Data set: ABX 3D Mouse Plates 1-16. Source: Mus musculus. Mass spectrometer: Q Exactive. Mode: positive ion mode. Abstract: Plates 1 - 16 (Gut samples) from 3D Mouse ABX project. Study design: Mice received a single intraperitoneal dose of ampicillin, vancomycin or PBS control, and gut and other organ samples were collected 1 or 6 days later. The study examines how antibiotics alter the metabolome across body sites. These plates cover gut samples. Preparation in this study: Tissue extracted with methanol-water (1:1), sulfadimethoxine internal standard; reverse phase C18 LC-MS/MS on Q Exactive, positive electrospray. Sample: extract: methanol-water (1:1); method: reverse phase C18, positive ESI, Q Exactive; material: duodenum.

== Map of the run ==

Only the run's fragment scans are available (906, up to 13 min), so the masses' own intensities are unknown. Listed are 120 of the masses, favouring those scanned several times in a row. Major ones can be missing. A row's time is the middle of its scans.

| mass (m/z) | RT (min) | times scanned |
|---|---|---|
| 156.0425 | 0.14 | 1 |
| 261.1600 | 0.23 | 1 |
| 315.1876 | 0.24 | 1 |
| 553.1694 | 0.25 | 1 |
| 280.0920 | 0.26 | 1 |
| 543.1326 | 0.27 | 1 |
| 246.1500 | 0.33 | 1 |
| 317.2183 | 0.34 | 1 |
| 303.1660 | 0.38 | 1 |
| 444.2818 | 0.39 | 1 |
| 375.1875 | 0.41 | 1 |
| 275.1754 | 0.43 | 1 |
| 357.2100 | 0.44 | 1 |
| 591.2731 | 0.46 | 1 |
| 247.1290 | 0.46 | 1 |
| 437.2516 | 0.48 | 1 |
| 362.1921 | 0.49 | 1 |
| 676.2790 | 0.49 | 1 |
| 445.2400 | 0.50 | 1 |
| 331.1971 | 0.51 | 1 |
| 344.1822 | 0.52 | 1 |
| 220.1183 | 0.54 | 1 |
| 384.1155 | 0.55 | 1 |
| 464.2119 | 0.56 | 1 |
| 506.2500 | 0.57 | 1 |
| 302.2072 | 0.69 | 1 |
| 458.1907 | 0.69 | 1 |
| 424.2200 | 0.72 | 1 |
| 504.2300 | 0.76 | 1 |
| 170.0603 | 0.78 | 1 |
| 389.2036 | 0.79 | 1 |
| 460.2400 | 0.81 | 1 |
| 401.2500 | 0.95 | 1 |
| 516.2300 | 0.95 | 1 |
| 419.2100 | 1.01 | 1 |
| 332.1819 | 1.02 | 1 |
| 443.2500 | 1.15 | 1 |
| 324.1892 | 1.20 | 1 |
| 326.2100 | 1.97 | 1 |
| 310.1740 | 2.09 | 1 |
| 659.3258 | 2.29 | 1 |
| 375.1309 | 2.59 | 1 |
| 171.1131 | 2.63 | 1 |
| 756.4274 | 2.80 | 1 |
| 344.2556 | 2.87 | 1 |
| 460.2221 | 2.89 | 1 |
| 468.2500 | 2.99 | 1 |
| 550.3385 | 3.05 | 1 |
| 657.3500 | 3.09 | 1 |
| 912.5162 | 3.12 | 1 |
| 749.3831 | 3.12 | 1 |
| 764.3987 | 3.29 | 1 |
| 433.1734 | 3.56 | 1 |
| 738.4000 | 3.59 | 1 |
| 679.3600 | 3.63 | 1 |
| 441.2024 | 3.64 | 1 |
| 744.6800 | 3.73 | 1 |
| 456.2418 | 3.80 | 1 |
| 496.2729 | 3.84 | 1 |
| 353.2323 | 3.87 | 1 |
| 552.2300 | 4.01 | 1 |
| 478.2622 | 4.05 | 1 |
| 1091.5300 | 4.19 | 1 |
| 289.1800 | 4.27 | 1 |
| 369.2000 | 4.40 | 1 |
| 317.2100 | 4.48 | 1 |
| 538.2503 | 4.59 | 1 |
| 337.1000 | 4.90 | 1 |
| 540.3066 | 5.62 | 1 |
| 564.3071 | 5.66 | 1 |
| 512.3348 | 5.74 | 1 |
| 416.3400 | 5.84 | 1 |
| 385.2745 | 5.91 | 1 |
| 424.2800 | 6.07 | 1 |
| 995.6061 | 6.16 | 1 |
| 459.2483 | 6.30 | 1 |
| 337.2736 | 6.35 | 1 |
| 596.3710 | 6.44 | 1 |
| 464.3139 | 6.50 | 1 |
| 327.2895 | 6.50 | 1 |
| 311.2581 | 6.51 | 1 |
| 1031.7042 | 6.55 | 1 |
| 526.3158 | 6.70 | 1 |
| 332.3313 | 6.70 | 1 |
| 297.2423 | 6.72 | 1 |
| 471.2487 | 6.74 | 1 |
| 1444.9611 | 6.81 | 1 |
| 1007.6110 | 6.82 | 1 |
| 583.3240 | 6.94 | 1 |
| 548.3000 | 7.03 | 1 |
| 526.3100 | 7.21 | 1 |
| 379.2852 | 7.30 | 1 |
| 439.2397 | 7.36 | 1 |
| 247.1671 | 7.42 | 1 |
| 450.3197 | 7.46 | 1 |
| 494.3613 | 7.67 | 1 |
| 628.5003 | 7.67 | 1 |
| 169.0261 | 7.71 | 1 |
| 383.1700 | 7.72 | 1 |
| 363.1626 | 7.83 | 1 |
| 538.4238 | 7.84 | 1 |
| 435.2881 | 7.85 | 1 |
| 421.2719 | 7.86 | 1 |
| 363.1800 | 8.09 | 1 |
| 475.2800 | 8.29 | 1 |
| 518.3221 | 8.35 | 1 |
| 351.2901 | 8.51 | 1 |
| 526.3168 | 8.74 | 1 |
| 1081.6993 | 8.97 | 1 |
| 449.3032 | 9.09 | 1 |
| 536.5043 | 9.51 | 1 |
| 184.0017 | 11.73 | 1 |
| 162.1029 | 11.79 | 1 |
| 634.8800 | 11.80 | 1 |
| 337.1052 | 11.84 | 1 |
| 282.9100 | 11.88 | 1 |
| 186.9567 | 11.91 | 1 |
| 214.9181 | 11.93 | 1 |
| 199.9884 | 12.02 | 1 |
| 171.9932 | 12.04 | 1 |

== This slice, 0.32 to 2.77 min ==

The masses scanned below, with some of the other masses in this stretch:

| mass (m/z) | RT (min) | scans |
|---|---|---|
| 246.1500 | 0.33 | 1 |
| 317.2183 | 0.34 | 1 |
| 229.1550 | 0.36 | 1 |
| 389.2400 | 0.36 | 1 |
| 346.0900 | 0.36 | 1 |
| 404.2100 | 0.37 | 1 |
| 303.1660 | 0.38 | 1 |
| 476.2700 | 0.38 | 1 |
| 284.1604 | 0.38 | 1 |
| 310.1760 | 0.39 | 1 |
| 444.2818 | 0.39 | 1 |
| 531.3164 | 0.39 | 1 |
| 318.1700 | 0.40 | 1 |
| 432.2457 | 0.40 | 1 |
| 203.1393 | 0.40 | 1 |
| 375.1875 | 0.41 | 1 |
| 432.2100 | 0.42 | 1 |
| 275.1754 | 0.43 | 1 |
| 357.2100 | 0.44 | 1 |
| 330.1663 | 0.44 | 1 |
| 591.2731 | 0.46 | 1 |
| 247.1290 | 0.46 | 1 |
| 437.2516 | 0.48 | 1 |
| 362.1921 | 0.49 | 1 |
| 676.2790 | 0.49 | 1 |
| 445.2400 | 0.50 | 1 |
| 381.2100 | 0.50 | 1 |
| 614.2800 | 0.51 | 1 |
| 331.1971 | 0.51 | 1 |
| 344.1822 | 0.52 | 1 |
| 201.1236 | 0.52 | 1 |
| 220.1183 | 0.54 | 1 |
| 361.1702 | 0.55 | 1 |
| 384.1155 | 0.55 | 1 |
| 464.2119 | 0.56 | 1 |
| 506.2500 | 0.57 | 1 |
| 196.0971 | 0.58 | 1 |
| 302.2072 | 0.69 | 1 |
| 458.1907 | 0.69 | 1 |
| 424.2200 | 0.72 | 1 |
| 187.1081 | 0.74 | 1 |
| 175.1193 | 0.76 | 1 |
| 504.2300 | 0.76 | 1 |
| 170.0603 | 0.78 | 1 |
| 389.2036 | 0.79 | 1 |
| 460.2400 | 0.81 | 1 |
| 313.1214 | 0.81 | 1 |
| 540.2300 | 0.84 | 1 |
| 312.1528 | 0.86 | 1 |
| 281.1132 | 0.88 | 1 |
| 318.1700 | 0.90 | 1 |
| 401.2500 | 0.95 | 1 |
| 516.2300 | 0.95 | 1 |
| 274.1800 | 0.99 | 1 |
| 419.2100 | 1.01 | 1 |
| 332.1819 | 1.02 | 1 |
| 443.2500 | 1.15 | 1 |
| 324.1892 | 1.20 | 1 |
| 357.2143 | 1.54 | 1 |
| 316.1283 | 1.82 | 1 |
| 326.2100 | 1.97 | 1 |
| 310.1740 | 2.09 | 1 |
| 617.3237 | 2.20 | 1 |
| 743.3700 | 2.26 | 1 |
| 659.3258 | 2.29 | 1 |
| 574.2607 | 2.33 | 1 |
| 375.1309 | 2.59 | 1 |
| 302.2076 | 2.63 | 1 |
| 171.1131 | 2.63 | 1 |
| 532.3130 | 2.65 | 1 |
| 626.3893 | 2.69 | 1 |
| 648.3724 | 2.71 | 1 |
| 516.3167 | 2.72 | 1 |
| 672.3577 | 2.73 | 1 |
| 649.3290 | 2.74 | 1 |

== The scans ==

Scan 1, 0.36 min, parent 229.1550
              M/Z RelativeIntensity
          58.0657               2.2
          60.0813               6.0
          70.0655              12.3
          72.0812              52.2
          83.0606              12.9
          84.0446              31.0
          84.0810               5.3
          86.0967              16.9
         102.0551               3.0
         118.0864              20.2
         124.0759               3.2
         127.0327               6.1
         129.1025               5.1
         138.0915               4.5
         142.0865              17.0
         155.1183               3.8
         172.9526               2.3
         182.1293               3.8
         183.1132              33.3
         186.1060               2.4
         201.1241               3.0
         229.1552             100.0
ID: Likely Tmap, CC(C(=O)N1CCCC1C(=O)[O-])[N+](C)(C)C (C11H21N2O3, [M]+). (p = 0.72).
Peaks: m/z 58.0657 C3H8N+; m/z 60.0813 C3H10N+ protonated trimethylamine; m/z 70.0655 C4H8N+ pyrrolinium (proline/pyrrolidine immonium); m/z 72.0812 C4H10N+; m/z 83.0606 C4H7N2+; m/z 84.0446 C4H6NO+; m/z 84.0810 C5H10N+; m/z 86.0967 C5H12N+; m/z 102.0551 C4H8NO2+; m/z 118.0864 C5H12NO2+; m/z 124.0759 C7H10NO+; m/z 129.1025 C6H13N2O+; m/z 138.0915 C8H12NO+; m/z 142.0865 C7H12NO2+; m/z 155.1183 C8H15N2O+; m/z 183.1132 C9H15N2O2+; m/z 201.1241 C9H17N2O3+; m/z 229.1552 C11H21N2O3+ (precursor)
Candidates for C11H20N2O3 [M]+, with the chance of each: Tmap, CC(C(=O)N1CCCC1C(=O)[O-])[N+](C)(C)C 72%; not listed 28%

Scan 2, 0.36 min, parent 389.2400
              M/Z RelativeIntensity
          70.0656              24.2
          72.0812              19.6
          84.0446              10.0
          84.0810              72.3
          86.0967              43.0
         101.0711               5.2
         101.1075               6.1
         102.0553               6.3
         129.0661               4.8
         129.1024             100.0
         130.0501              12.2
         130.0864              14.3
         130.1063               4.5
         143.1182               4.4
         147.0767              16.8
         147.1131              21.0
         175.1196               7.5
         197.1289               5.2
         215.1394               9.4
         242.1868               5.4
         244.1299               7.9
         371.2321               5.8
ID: Tentatively glutamylleucyllysine, CC(C)CC(NC(=O)C(N)CCC(=O)O)C(=O)NC(CCCCN)C(=O)O or a related isomer (C17H32N4O6, [M+H]+). (p = 0.52).
Peaks: m/z 70.0656 C4H8N+; m/z 72.0812 C4H10N+; m/z 84.0446 C4H6NO+; m/z 84.0810 C5H10N+; m/z 86.0967 C5H12N+; m/z 101.0711 C4H9N2O+; m/z 101.1075 C5H13N2+; m/z 102.0553 C4H8NO2+; m/z 129.0661 C5H9N2O2+; m/z 129.1024 C6H13N2O+; m/z 130.0501 C5H8NO3+; m/z 130.0864 C6H12NO2+; m/z 143.1182 C7H15N2O+; m/z 147.0767 C5H11N2O3+; m/z 147.1131 C6H15N2O2+; m/z 175.1196 C6H15N4O2+; m/z 197.1289 C10H17N2O2+; m/z 215.1394 C10H19N2O3+; m/z 242.1868 C12H24N3O2+; m/z 244.1299 C10H18N3O4+
Candidates for C17H32N4O6 [M+H]+, with the chance of each: glutamylleucyllysine, CC(C)CC(NC(=O)C(N)CCC(=O)O)C(=O)NC(CCCCN)C(=O)O 21%; leucylglutamyllysine, CC(C)CC(N)C(=O)NC(CCC(=O)O)C(=O)NC(CCCCN)C(=O)O 9%; glutamylisoleucyllysine, CCC(C)C(NC(=O)C(N)CCC(=O)O)C(=O)NC(CCCCN)C(=O)O 6%; IEK, CCC(C)C(N)C(=O)NC(CCC(=O)O)C(=O)NC(CCCCN)C(=O)O 4%; not listed 60%

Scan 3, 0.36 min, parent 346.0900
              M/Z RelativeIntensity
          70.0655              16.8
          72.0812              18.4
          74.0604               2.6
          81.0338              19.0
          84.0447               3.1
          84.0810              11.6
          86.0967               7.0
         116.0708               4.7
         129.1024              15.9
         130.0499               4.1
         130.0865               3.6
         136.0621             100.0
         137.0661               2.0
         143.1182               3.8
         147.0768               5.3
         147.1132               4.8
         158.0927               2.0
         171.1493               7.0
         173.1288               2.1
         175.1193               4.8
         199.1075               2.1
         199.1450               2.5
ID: Tentatively COP(=O)(O)OCC1OC(n2cnc3c(N)ncnc32)CC1O or a related isomer (C11H16N5O6P, [M+H]+). (p = 0.51).
Peaks: m/z 70.0655 C4H8N+; m/z 72.0812 C4H10N+; m/z 81.0338 C5H5O+; m/z 84.0810 C5H10N+; m/z 86.0967 C5H12N+; m/z 116.0708 C5H10NO2+; m/z 129.1024 C6H13N2O+; m/z 130.0499 C5H8NO3+; m/z 136.0621 C5H6N5+; m/z 147.0768 C5H11N2O3+
Candidates for C11H16N5O6P [M+H]+, with the chance of each: COP(=O)(O)OCC1OC(n2cnc3c(N)ncnc32)CC1O 13%; COC1CC(n2cnc3c(N)ncnc32)OC1COP(=O)(O)O 13%; not listed 74%

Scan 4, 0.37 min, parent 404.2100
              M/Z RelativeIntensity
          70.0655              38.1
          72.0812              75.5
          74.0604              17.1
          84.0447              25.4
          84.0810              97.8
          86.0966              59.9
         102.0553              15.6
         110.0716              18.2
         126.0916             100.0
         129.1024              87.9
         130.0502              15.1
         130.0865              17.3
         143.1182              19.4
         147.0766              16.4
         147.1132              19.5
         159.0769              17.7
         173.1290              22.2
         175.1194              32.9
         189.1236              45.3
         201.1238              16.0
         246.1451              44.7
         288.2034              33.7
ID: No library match. Formula: undetermined. By mass alone: 173.1290 C8H17N2O2+, 159.0769 C6H11N2O3+, 147.1132 C6H15N2O2+, 147.0766 C5H11N2O3+, 143.1182 C7H15N2O+, 130.0865 C6H12NO2+, 130.0502 C5H8NO3+, 129.1024 C6H13N2O+, 126.0916 C7H12NO+, 110.0716 C5H8N3+, 102.0553 C4H8NO2+, 86.0966 C5H12N+, 84.0810 C5H10N+, 84.0447 C4H6NO+, 74.0604 C3H8NO+, 72.0812 C4H10N+, 70.0655 C4H8N+. Often a marker: 110.0716 (histidine immonium), 86.0966 (leucine or isoleucine immonium), 84.0810 (lysine or pipecolate immonium); isomers are possible.

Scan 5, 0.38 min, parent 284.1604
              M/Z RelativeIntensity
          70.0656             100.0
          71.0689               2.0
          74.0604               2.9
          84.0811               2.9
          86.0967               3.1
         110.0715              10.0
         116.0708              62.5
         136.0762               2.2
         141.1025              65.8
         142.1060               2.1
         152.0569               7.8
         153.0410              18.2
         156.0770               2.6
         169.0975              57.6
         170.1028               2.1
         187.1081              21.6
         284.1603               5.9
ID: Tentatively Pro-Ala-Pro, CC(NC(=O)C1CCCN1)C(=O)N1CCCC1C(=O)O or a related isomer (C13H21N3O4, [M+H]+). (p = 0.66).
Peaks: m/z 70.0656 C4H8N+; m/z 110.0715 C5H8N3+; m/z 116.0708 C5H10NO2+; m/z 141.1025 C7H13N2O+; m/z 169.0975 C8H13N2O2+; m/z 187.1081 C8H15N2O3+; m/z 284.1603 C13H22N3O4+ (precursor)

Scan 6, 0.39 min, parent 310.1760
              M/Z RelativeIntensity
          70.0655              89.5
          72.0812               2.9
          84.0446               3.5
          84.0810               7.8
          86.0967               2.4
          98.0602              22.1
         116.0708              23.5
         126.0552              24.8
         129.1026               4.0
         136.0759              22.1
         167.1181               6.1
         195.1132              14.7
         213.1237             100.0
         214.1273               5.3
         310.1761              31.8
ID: [M+H]+ of C15H23N3O4; probably Pro-Pro-Pro, O=C(O)C1CCCN1C(=O)C1CCCN1C(=O)C1CCCN1 or a near isomer. (p = 0.78).
Peaks: m/z 70.0655 C4H8N+; m/z 84.0810 C5H10N+; m/z 98.0602 C5H8NO+; m/z 116.0708 C5H10NO2+; m/z 126.0552 C6H8NO2+; m/z 129.1026 C6H13N2O+; m/z 136.0759 C8H10NO+; m/z 167.1181 C9H15N2O+; m/z 195.1132 C10H15N2O2+; m/z 213.1237 C10H17N2O3+; m/z 310.1761 C15H24N3O4+ (precursor)

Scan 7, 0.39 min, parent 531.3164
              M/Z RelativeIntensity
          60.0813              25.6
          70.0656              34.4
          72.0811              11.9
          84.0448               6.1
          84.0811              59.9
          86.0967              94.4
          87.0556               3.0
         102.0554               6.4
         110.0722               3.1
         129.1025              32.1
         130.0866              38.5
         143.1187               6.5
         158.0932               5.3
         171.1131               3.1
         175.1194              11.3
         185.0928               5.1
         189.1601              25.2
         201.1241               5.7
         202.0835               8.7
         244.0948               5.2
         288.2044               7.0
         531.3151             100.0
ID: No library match. Formula: undetermined. By mass alone: 143.1187 C7H15N2O+, 130.0866 C6H12NO2+, 129.1025 C6H13N2O+, 102.0554 C4H8NO2+, 86.0967 C5H12N+, 84.0811 C5H10N+, 84.0448 C4H6NO+, 72.0811 C4H10N+, 70.0656 C4H8N+, 60.0813 C3H10N+. Often a marker: 86.0967 (leucine or isoleucine immonium), 84.0811 (lysine or pipecolate immonium), 70.0656 (proline immonium); isomers are possible.

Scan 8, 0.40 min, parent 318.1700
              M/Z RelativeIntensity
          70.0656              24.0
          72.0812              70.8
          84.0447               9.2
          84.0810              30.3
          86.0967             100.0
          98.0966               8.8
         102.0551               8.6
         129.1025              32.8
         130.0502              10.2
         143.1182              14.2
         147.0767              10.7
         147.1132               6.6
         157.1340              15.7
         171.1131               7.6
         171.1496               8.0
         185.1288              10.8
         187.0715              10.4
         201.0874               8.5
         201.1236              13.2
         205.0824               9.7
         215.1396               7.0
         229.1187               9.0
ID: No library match. Formula: undetermined. By mass alone: 171.1496 C9H19N2O+, 171.1131 C8H15N2O2+, 157.1340 C8H17N2O+, 147.1132 C6H15N2O2+, 143.1182 C7H15N2O+, 130.0502 C5H8NO3+, 129.1025 C6H13N2O+, 102.0551 C4H8NO2+, 98.0966 C6H12N+, 86.0967 C5H12N+, 84.0810 C5H10N+, 84.0447 C4H6NO+, 72.0812 C4H10N+, 70.0656 C4H8N+. Often a marker: 86.0967 (leucine or isoleucine immonium), 84.0810 (lysine or pipecolate immonium), 70.0656 (proline immonium); isomers are possible.

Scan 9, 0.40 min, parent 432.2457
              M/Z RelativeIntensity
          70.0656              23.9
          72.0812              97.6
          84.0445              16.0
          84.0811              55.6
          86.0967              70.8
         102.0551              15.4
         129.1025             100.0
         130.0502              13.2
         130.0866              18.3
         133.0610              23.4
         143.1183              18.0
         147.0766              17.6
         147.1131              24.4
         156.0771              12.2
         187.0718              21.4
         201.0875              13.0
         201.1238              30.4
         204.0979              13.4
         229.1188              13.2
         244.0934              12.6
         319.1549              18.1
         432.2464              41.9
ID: Ion formula probably C18H34N5O7+. (p = 0.62).
Peaks: m/z 70.0656 C4H8N+; m/z 72.0812 C4H10N+; m/z 84.0445 C4H6NO+; m/z 84.0811 C5H10N+; m/z 86.0967 C5H12N+; m/z 102.0551 C4H8NO2+; m/z 129.1025 C6H13N2O+; m/z 130.0502 C5H8NO3+; m/z 130.0866 C6H12NO2+; m/z 133.0610 C4H9N2O3+; m/z 143.1183 C7H15N2O+; m/z 147.0766 C5H11N2O3+; m/z 147.1131 C6H15N2O2+; m/z 156.0771 C6H10N3O2+; m/z 187.0718 C7H11N2O4+; m/z 201.0875 C8H13N2O4+; m/z 201.1238 C9H17N2O3+; m/z 204.0979 C7H14N3O4+; m/z 229.1188 C10H17N2O4+; m/z 244.0934 C9H14N3O5+; m/z 432.2464 C18H34N5O7+ (precursor)

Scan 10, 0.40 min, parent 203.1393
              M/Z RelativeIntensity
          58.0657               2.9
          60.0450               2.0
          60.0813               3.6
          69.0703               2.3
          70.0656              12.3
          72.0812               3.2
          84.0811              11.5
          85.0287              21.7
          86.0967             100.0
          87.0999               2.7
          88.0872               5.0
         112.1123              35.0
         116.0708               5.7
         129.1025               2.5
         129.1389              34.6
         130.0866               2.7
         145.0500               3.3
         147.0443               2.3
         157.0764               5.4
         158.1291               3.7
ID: Likely formula C9H18N2O3 ([M+H]+, ion C9H19N2O3+). (p = 0.79). Likely class: Carboxylic acids and derivatives.
Peaks: m/z 70.0656 C4H8N+; m/z 84.0811 C5H10N+; m/z 85.0287 C4H5O2+; m/z 86.0967 C5H12N+; m/z 112.1123 C7H14N+; m/z 116.0708 C5H10NO2+; m/z 129.1389 C7H17N2+

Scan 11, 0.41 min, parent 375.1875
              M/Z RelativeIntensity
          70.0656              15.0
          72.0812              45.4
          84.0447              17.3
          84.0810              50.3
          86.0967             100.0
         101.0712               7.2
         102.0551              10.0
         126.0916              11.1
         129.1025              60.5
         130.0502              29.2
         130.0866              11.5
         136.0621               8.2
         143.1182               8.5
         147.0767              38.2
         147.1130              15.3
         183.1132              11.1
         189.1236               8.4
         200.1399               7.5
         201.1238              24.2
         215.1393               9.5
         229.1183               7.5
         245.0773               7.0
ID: Tentatively Asp-Leu-Gln, CC(C)CC(NC(=O)C(N)CC(=O)O)C(=O)NC(CCC(N)=O)C(=O)O or a related isomer (C15H26N4O7, [M+H]+). (p = 0.51).
Peaks: m/z 70.0656 C4H8N+; m/z 72.0812 C4H10N+; m/z 84.0447 C4H6NO+; m/z 84.0810 C5H10N+; m/z 86.0967 C5H12N+; m/z 101.0712 C4H9N2O+; m/z 102.0551 C4H8NO2+; m/z 126.0916 C7H12NO+; m/z 129.1025 C6H13N2O+; m/z 130.0502 C5H8NO3+; m/z 130.0866 C6H12NO2+; m/z 143.1182 C7H15N2O+; m/z 147.0767 C5H11N2O3+; m/z 147.1130 C6H15N2O2+; m/z 183.1132 C9H15N2O2+; m/z 189.1236 C8H17N2O3+; m/z 200.1399 C9H18N3O2+; m/z 201.1238 C9H17N2O3+; m/z 215.1393 C10H19N2O3+; m/z 229.1183 C10H17N2O4+; m/z 245.0773 C9H13N2O6+

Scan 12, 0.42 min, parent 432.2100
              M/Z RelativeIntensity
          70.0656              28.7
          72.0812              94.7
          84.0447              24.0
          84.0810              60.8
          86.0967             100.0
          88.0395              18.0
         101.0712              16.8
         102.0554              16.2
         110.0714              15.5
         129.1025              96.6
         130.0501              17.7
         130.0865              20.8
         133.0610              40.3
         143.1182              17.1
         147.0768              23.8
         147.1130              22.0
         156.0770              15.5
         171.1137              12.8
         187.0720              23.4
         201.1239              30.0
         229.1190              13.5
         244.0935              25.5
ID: Likely formula C17H29N5O8 ([M+H]+, ion C17H30N5O8+). This scan alone may not settle the call. (p = 0.84).
Peaks: m/z 70.0656 C4H8N+; m/z 72.0812 C4H10N+; m/z 84.0447 C4H6NO+; m/z 84.0810 C5H10N+; m/z 86.0967 C5H12N+; m/z 88.0395 C3H6NO2+; m/z 101.0712 C4H9N2O+; m/z 102.0554 C4H8NO2+; m/z 110.0714 C5H8N3+; m/z 129.1025 C6H13N2O+; m/z 130.0501 C5H8NO3+; m/z 130.0865 C6H12NO2+; m/z 133.0610 C4H9N2O3+; m/z 143.1182 C7H15N2O+; m/z 147.0768 C5H11N2O3+; m/z 147.1130 C6H15N2O2+; m/z 156.0770 C6H10N3O2+; m/z 171.1137 C8H15N2O2+; m/z 187.0720 C7H11N2O4+; m/z 201.1239 C9H17N2O3+; m/z 229.1190 C10H17N2O4+; m/z 244.0935 C9H14N3O5+
Candidates for C17H29N5O8 [M+H]+, with the chance of each: CC(NC(=O)C(CCC(N)=O)NC(=O)C(N)CC(=O)O)C(=O)NC(C(=O)O)C(C)C (in silico) 12%; not listed 88%

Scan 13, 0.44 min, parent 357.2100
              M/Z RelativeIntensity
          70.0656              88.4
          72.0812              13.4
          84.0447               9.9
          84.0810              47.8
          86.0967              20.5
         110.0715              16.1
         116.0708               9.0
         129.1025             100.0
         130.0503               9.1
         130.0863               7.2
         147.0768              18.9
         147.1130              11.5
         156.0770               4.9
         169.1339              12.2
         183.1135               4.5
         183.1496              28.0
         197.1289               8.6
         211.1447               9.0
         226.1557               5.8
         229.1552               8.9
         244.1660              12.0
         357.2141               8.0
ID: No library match. Formula: undetermined. By mass alone: 169.1339 C9H17N2O+, 147.1130 C6H15N2O2+, 147.0768 C5H11N2O3+, 130.0863 C6H12NO2+, 130.0503 C5H8NO3+, 129.1025 C6H13N2O+, 116.0708 C5H10NO2+, 110.0715 C5H8N3+, 86.0967 C5H12N+, 84.0810 C5H10N+, 84.0447 C4H6NO+, 72.0812 C4H10N+, 70.0656 C4H8N+. Often a marker: 110.0715 (histidine immonium), 86.0967 (leucine or isoleucine immonium), 84.0810 (lysine or pipecolate immonium); isomers are possible.

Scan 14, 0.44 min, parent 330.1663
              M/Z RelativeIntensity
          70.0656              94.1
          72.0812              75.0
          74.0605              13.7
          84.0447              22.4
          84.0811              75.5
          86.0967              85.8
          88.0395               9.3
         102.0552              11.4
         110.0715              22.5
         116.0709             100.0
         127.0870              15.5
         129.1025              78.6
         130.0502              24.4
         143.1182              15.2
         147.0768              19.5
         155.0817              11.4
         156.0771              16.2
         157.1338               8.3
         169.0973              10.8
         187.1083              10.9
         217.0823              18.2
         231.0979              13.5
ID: Ion formula probably C14H24N3O6+. Another ion of the same compound would help confirm this. (p = 0.89).
Peaks: m/z 70.0656 C4H8N+; m/z 72.0812 C4H10N+; m/z 74.0605 C3H8NO+; m/z 84.0447 C4H6NO+; m/z 84.0811 C5H10N+; m/z 86.0967 C5H12N+; m/z 88.0395 C3H6NO2+; m/z 102.0552 C4H8NO2+; m/z 110.0715 C5H8N3+; m/z 116.0709 C5H10NO2+; m/z 127.0870 C6H11N2O+; m/z 129.1025 C6H13N2O+; m/z 130.0502 C5H8NO3+; m/z 143.1182 C7H15N2O+; m/z 147.0768 C5H11N2O3+; m/z 155.0817 C7H11N2O2+; m/z 156.0771 C6H10N3O2+; m/z 157.1338 C8H17N2O+; m/z 169.0973 C8H13N2O2+; m/z 187.1083 C8H15N2O3+; m/z 217.0823 C8H13N2O5+; m/z 231.0979 C9H15N2O5+

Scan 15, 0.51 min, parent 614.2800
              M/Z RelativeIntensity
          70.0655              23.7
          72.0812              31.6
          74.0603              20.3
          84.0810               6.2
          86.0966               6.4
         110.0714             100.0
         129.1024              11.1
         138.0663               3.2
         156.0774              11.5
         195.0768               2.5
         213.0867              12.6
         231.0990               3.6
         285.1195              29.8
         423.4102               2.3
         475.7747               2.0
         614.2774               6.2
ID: Ion formula probably C28H41N5NaO9+. Another ion of the same compound would help confirm this. (p = 0.69).
Peaks: m/z 70.0655 C4H8N+; m/z 72.0812 C4H10N+; m/z 74.0603 C3H8NO+; m/z 84.0810 C5H10N+; m/z 86.0966 C5H12N+; m/z 110.0714 C5H8N3+; m/z 129.1024 C6H13N2O+; m/z 156.0774 C6H10N3O2+; m/z 213.0867 C9H13N2O4+; m/z 614.2774 C28H41N5NaO9+ (precursor)

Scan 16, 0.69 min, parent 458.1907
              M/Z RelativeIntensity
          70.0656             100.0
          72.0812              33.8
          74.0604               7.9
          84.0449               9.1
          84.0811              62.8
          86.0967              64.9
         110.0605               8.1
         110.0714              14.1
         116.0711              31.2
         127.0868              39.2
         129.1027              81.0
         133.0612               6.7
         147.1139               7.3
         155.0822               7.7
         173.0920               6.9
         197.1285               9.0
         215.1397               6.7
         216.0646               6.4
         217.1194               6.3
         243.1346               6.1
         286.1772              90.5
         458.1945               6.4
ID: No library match. Formula: undetermined. By mass alone: 173.0920 C7H13N2O3+, 155.0822 C7H11N2O2+, 129.1027 C6H13N2O+, 127.0868 C6H11N2O+, 116.0711 C5H10NO2+, 110.0714 C5H8N3+, 110.0605 C6H8NO+, 86.0967 C5H12N+, 84.0811 C5H10N+, 84.0449 C4H6NO+, 74.0604 C3H8NO+, 72.0812 C4H10N+, 70.0656 C4H8N+. Often a marker: 86.0967 (leucine or isoleucine immonium), 84.0811 (lysine or pipecolate immonium), 70.0656 (proline immonium); isomers are possible.

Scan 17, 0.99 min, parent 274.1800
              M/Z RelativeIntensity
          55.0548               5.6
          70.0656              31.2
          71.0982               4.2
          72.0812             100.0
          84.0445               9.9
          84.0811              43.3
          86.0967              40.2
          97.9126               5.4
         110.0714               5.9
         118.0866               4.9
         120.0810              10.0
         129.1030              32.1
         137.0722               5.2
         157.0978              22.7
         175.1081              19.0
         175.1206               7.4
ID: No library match. Ranked ion formulas (unconfirmed): C17H24NO2+, score 0.54. Top candidate: [M+H]+ of C17H23NO2. Assuming C17H24NO2+: assigned ions: 120.0810 C8H10N+, 118.0866 C5H12NO2+, 86.0967 C5H12N+, 84.0811 C5H10N+, 84.0445 C4H6NO+, 72.0812 C4H10N+, 70.0656 C4H8N+, 55.0548 C4H7+.

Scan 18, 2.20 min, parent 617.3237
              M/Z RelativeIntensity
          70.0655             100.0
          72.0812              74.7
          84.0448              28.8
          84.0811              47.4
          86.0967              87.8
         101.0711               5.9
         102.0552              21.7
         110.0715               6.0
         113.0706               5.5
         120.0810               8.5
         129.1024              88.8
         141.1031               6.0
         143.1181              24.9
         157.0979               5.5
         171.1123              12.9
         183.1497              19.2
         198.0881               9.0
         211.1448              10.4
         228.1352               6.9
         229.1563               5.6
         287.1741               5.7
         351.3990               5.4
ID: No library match. Ranked ion formulas (unconfirmed): C24H49N4O14+, score 0.10. By mass alone: 157.0979 C7H13N2O2+, 143.1181 C7H15N2O+, 141.1031 C7H13N2O+, 129.1024 C6H13N2O+, 120.0810 C8H10N+, 113.0706 C5H9N2O+, 110.0715 C5H8N3+, 102.0552 C4H8NO2+, 101.0711 C4H9N2O+, 86.0967 C5H12N+, 84.0811 C5H10N+, 84.0448 C4H6NO+, 72.0812 C4H10N+, 70.0655 C4H8N+. Often a marker: 86.0967 (leucine or isoleucine immonium), 84.0811 (lysine or pipecolate immonium), 84.0448 (glutamate or glutamine fragment); isomers are possible.

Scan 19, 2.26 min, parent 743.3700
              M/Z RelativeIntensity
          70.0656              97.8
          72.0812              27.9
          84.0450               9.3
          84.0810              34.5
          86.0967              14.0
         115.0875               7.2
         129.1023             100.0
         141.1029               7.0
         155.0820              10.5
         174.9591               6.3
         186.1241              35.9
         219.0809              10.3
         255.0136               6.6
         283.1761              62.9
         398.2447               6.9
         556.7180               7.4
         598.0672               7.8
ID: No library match. Formula: undetermined. By mass alone: 155.0820 C7H11N2O2+, 141.1029 C7H13N2O+, 129.1023 C6H13N2O+, 115.0875 C5H11N2O+, 86.0967 C5H12N+, 84.0810 C5H10N+, 84.0450 C4H6NO+, 72.0812 C4H10N+, 70.0656 C4H8N+. Often a marker: 84.0810 (lysine or pipecolate immonium), 70.0656 (proline immonium); isomers are possible.

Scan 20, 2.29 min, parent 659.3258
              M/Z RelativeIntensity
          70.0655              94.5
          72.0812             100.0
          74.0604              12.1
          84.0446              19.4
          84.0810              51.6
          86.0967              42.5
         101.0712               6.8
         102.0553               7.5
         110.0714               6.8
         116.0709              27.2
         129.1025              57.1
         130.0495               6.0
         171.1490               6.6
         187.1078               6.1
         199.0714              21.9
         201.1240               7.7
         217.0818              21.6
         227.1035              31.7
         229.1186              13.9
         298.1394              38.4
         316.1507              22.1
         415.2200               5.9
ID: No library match. Formula: undetermined. By mass alone: 130.0495 C5H8NO3+, 129.1025 C6H13N2O+, 116.0709 C5H10NO2+, 110.0714 C5H8N3+, 102.0553 C4H8NO2+, 101.0712 C4H9N2O+, 86.0967 C5H12N+, 84.0810 C5H10N+, 84.0446 C4H6NO+, 74.0604 C3H8NO+, 72.0812 C4H10N+, 70.0655 C4H8N+. Often a marker: 86.0967 (leucine or isoleucine immonium), 84.0810 (lysine or pipecolate immonium), 84.0446 (glutamate or glutamine fragment); isomers are possible.

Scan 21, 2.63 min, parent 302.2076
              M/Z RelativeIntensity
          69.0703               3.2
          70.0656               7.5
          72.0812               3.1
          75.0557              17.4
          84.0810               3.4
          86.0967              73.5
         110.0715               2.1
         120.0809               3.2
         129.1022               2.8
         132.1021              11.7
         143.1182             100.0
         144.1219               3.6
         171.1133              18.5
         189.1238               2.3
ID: Likely formula C14H27N3O4 ([M+H]+, ion C14H28N3O4+). (p = 0.99).
Peaks: m/z 70.0656 C4H8N+; m/z 75.0557 C2H7N2O+; m/z 86.0967 C5H12N+; m/z 132.1021 C6H14NO2+; m/z 143.1182 C7H15N2O+; m/z 171.1133 C8H15N2O2+
Candidates for C14H27N3O4 [M+H]+, with the chance of each: Gly-Ile-Ile, CCC(C)C(NC(=O)C(NC(=O)CN)C(C)CC)C(=O)O 17%; Gly-Leu-Ile, CCC(C)C(NC(=O)C(CC(C)C)NC(=O)CN)C(=O)O 5%; Gly-Ile-Leu, CCC(C)C(NC(=O)CN)C(=O)NC(CC(C)C)C(=O)O 4%; not listed 74%

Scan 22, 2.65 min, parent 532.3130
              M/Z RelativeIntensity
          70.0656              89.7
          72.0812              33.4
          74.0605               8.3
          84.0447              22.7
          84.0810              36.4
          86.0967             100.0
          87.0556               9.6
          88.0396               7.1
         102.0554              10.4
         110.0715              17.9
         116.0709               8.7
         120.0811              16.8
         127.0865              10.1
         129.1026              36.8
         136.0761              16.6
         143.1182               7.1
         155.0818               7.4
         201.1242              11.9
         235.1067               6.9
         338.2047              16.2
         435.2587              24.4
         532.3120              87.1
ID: Likely formula C25H43N5O6 ([M+Na]+, ion C25H43N5NaO6+). (p = 0.74).
Peaks: m/z 70.0656 C4H8N+; m/z 72.0812 C4H10N+; m/z 74.0605 C3H8NO+; m/z 84.0447 C4H6NO+; m/z 84.0810 C5H10N+; m/z 86.0967 C5H12N+; m/z 87.0556 C3H7N2O+; m/z 88.0396 C3H6NO2+; m/z 102.0554 C4H8NO2+; m/z 110.0715 C5H8N3+; m/z 116.0709 C5H10NO2+; m/z 120.0811 C8H10N+; m/z 127.0865 C6H11N2O+; m/z 129.1026 C6H13N2O+; m/z 136.0761 C8H10NO+; m/z 143.1182 C7H15N2O+; m/z 155.0818 C7H11N2O2+; m/z 201.1242 C9H17N2O3+; m/z 435.2587 C20H36N4NaO5+; m/z 532.3120 C25H43N5NaO6+ (precursor)

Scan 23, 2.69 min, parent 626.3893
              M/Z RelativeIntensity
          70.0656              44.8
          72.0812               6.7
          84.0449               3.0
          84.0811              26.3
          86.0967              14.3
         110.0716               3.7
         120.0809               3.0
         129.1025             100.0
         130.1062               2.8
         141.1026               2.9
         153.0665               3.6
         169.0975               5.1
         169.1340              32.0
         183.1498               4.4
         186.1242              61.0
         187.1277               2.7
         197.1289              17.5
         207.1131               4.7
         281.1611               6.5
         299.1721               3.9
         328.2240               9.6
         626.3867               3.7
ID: Ion formula probably C29H52N7O8+. (p = 0.75).
Peaks: m/z 70.0656 C4H8N+; m/z 72.0812 C4H10N+; m/z 84.0811 C5H10N+; m/z 86.0967 C5H12N+; m/z 129.1025 C6H13N2O+; m/z 169.0975 C8H13N2O2+; m/z 169.1340 C9H17N2O+; m/z 183.1498 C10H19N2O+; m/z 186.1242 C8H16N3O2+; m/z 197.1289 C10H17N2O2+; m/z 207.1131 C11H15N2O2+; m/z 626.3867 C29H52N7O8+ (precursor)

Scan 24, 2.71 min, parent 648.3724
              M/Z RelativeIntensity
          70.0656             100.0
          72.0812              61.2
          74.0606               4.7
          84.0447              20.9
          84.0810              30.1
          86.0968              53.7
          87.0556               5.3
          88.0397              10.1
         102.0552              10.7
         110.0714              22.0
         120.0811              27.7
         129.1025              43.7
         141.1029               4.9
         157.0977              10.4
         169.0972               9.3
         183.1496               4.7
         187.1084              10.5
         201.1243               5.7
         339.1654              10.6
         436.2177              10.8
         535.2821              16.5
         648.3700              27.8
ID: Ion formula probably C29H51N7NaO8+. Another ion of the same compound would help confirm this. (p = 0.60).
Peaks: m/z 70.0656 C4H8N+; m/z 72.0812 C4H10N+; m/z 74.0606 C3H8NO+; m/z 84.0447 C4H6NO+; m/z 84.0810 C5H10N+; m/z 86.0968 C5H12N+; m/z 87.0556 C3H7N2O+; m/z 88.0397 C3H6NO2+; m/z 102.0552 C4H8NO2+; m/z 110.0714 C5H8N3+; m/z 120.0811 C8H10N+; m/z 129.1025 C6H13N2O+; m/z 141.1029 C7H13N2O+; m/z 157.0977 C7H13N2O2+; m/z 169.0972 C8H13N2O2+; m/z 183.1496 C10H19N2O+; m/z 187.1084 C8H15N2O3+; m/z 201.1243 C9H17N2O3+; m/z 339.1654 C13H24N4NaO5+; m/z 648.3700 C29H51N7NaO8+ (precursor)

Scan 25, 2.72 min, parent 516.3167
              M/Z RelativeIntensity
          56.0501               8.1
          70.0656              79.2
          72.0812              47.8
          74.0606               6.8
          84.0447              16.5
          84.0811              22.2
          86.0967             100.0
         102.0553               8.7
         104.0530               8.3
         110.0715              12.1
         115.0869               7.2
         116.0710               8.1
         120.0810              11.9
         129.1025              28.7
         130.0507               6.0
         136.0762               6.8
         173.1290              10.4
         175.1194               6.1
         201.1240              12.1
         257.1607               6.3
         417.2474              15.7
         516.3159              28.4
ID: Ion formula probably C22H42N7O7+. This scan alone may not settle the call. (p = 0.64).
Peaks: m/z 56.0501 C3H6N+; m/z 70.0656 C4H8N+; m/z 72.0812 C4H10N+; m/z 74.0606 C3H8NO+; m/z 84.0447 C4H6NO+; m/z 84.0811 C5H10N+; m/z 86.0967 C5H12N+; m/z 102.0553 C4H8NO2+; m/z 110.0715 C5H8N3+; m/z 115.0869 C5H11N2O+; m/z 116.0710 C5H10NO2+; m/z 120.0810 C8H10N+; m/z 129.1025 C6H13N2O+; m/z 130.0507 C5H8NO3+; m/z 136.0762 C8H10NO+; m/z 173.1290 C8H17N2O2+; m/z 175.1194 C6H15N4O2+; m/z 201.1240 C9H17N2O3+; m/z 257.1607 C11H21N4O3+; m/z 417.2474 C17H33N6O6+; m/z 516.3159 C22H42N7O7+ (precursor)

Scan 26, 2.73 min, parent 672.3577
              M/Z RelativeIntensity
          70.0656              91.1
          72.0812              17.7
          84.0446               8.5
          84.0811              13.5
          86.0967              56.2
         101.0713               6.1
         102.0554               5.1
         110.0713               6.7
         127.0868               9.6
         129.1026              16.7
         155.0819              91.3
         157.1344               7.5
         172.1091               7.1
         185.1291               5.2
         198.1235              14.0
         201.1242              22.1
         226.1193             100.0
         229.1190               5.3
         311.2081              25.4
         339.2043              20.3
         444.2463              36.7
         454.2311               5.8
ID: Ion formula probably C29H50N7O11+. (p = 0.62).
Peaks: m/z 70.0656 C4H8N+; m/z 72.0812 C4H10N+; m/z 84.0446 C4H6NO+; m/z 84.0811 C5H10N+; m/z 86.0967 C5H12N+; m/z 101.0713 C4H9N2O+; m/z 102.0554 C4H8NO2+; m/z 110.0713 C5H8N3+; m/z 127.0868 C6H11N2O+; m/z 129.1026 C6H13N2O+; m/z 155.0819 C7H11N2O2+; m/z 157.1344 C8H17N2O+; m/z 172.1091 C7H14N3O2+; m/z 185.1291 C9H17N2O2+; m/z 198.1235 C9H16N3O2+; m/z 201.1242 C9H17N2O3+; m/z 226.1193 C10H16N3O3+; m/z 229.1190 C10H17N2O4+; m/z 339.2043 C16H27N4O4+

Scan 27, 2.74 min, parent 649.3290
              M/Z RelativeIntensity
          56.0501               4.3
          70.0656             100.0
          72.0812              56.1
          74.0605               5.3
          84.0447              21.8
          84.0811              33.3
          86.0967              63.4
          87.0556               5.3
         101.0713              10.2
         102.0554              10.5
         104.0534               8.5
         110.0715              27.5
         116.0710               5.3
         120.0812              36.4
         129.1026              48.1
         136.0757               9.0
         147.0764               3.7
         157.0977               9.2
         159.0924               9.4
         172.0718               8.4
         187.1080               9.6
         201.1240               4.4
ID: Ion formula probably C29H45N8O9+. This scan alone may not settle the call. (p = 0.84).
Peaks: m/z 56.0501 C3H6N+; m/z 70.0656 C4H8N+; m/z 72.0812 C4H10N+; m/z 74.0605 C3H8NO+; m/z 84.0447 C4H6NO+; m/z 84.0811 C5H10N+; m/z 86.0967 C5H12N+; m/z 87.0556 C3H7N2O+; m/z 101.0713 C4H9N2O+; m/z 102.0554 C4H8NO2+; m/z 110.0715 C5H8N3+; m/z 116.0710 C5H10NO2+; m/z 120.0812 C8H10N+; m/z 129.1026 C6H13N2O+; m/z 136.0757 C8H10NO+; m/z 157.0977 C7H13N2O2+; m/z 159.0924 C10H11N2+; m/z 172.0718 C6H10N3O3+; m/z 187.1080 C8H15N2O3+; m/z 201.1240 C9H17N2O3+

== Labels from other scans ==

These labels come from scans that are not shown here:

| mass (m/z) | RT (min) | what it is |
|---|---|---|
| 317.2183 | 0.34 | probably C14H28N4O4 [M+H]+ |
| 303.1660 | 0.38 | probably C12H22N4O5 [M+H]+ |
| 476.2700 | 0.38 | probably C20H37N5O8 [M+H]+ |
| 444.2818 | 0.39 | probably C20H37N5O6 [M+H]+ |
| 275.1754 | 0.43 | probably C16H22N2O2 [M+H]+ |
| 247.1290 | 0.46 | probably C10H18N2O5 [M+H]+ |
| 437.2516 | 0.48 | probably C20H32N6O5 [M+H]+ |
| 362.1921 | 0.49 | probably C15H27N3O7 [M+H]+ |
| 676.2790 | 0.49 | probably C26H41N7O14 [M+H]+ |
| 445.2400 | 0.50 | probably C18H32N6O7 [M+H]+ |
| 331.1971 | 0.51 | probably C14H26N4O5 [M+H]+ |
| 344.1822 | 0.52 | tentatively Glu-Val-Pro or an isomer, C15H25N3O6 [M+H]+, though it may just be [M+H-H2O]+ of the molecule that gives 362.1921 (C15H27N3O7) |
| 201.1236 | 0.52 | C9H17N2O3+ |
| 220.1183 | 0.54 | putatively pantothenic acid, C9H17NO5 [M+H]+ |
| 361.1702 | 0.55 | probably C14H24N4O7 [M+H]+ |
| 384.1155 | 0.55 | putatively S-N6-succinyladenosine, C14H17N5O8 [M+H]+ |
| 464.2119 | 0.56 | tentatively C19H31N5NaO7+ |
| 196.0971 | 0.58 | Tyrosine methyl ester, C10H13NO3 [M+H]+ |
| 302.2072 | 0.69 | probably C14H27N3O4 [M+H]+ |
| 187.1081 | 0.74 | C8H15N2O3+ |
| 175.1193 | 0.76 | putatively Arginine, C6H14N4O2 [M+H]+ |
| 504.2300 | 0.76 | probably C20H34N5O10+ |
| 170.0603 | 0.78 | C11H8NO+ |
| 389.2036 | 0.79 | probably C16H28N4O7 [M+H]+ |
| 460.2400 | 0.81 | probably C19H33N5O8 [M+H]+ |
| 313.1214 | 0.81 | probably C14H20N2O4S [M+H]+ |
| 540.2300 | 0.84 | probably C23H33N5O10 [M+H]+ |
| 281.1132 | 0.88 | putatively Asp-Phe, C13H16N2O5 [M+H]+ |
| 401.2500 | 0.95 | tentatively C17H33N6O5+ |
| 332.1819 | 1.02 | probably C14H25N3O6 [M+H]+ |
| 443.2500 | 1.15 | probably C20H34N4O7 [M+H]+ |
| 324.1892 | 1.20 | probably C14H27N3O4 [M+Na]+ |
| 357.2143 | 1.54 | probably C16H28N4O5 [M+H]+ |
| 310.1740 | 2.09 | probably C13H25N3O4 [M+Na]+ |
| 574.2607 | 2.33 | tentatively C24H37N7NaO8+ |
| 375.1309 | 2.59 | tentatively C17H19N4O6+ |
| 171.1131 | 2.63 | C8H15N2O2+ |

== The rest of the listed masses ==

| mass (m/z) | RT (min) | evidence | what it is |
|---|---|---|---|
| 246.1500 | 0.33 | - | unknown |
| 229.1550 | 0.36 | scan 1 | likely Tmap, C11H21N2O3 [M]+ |
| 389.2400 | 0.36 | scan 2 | tentatively glutamylleucyllysine or an isomer, C17H32N4O6 [M+H]+ |
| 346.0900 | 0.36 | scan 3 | tentatively COP(=O)(O)OCC1OC(n2cnc3c(N)ncnc32)CC1O or an isomer, C11H16N5O6P [M+H]+ |
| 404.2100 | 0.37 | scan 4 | unknown |
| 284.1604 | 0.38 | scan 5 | tentatively Pro-Ala-Pro or an isomer, C13H21N3O4 [M+H]+ |
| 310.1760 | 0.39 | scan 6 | likely Pro-Pro-Pro or an isomer, C15H23N3O4 [M+H]+ |
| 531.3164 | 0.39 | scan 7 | unknown |
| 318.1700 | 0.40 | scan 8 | unknown |
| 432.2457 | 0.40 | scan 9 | tentatively C18H34N5O7+ |
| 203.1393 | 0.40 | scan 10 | probably C9H18N2O3 [M+H]+ |
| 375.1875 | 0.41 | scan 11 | tentatively Asp-Leu-Gln or an isomer, C15H26N4O7 [M+H]+ |
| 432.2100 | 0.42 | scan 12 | probably C17H29N5O8 [M+H]+ |
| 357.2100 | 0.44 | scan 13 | unknown |
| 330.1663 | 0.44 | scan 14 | tentatively C14H24N3O6+ |
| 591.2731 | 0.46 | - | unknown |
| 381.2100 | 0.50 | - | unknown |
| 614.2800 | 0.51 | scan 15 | tentatively C28H41N5NaO9+ |
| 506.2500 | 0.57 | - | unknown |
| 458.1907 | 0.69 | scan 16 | unknown |
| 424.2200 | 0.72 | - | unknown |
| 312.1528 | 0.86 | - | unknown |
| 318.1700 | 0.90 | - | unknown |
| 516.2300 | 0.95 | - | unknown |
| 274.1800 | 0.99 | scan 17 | unknown |
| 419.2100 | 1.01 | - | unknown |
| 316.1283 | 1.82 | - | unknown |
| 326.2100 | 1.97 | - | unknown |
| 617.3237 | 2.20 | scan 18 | unknown |
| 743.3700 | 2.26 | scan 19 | unknown |
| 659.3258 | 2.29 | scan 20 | unknown |
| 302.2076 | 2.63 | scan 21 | probably C14H27N3O4 [M+H]+ |
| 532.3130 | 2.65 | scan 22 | probably C25H43N5O6 [M+Na]+ |
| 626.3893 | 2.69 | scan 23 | tentatively C29H52N7O8+ |
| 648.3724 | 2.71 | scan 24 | tentatively C29H51N7NaO8+ |
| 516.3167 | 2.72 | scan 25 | tentatively C22H42N7O7+ |
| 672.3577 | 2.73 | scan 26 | tentatively C29H50N7O11+ |
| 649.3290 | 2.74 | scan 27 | tentatively C29H45N8O9+ |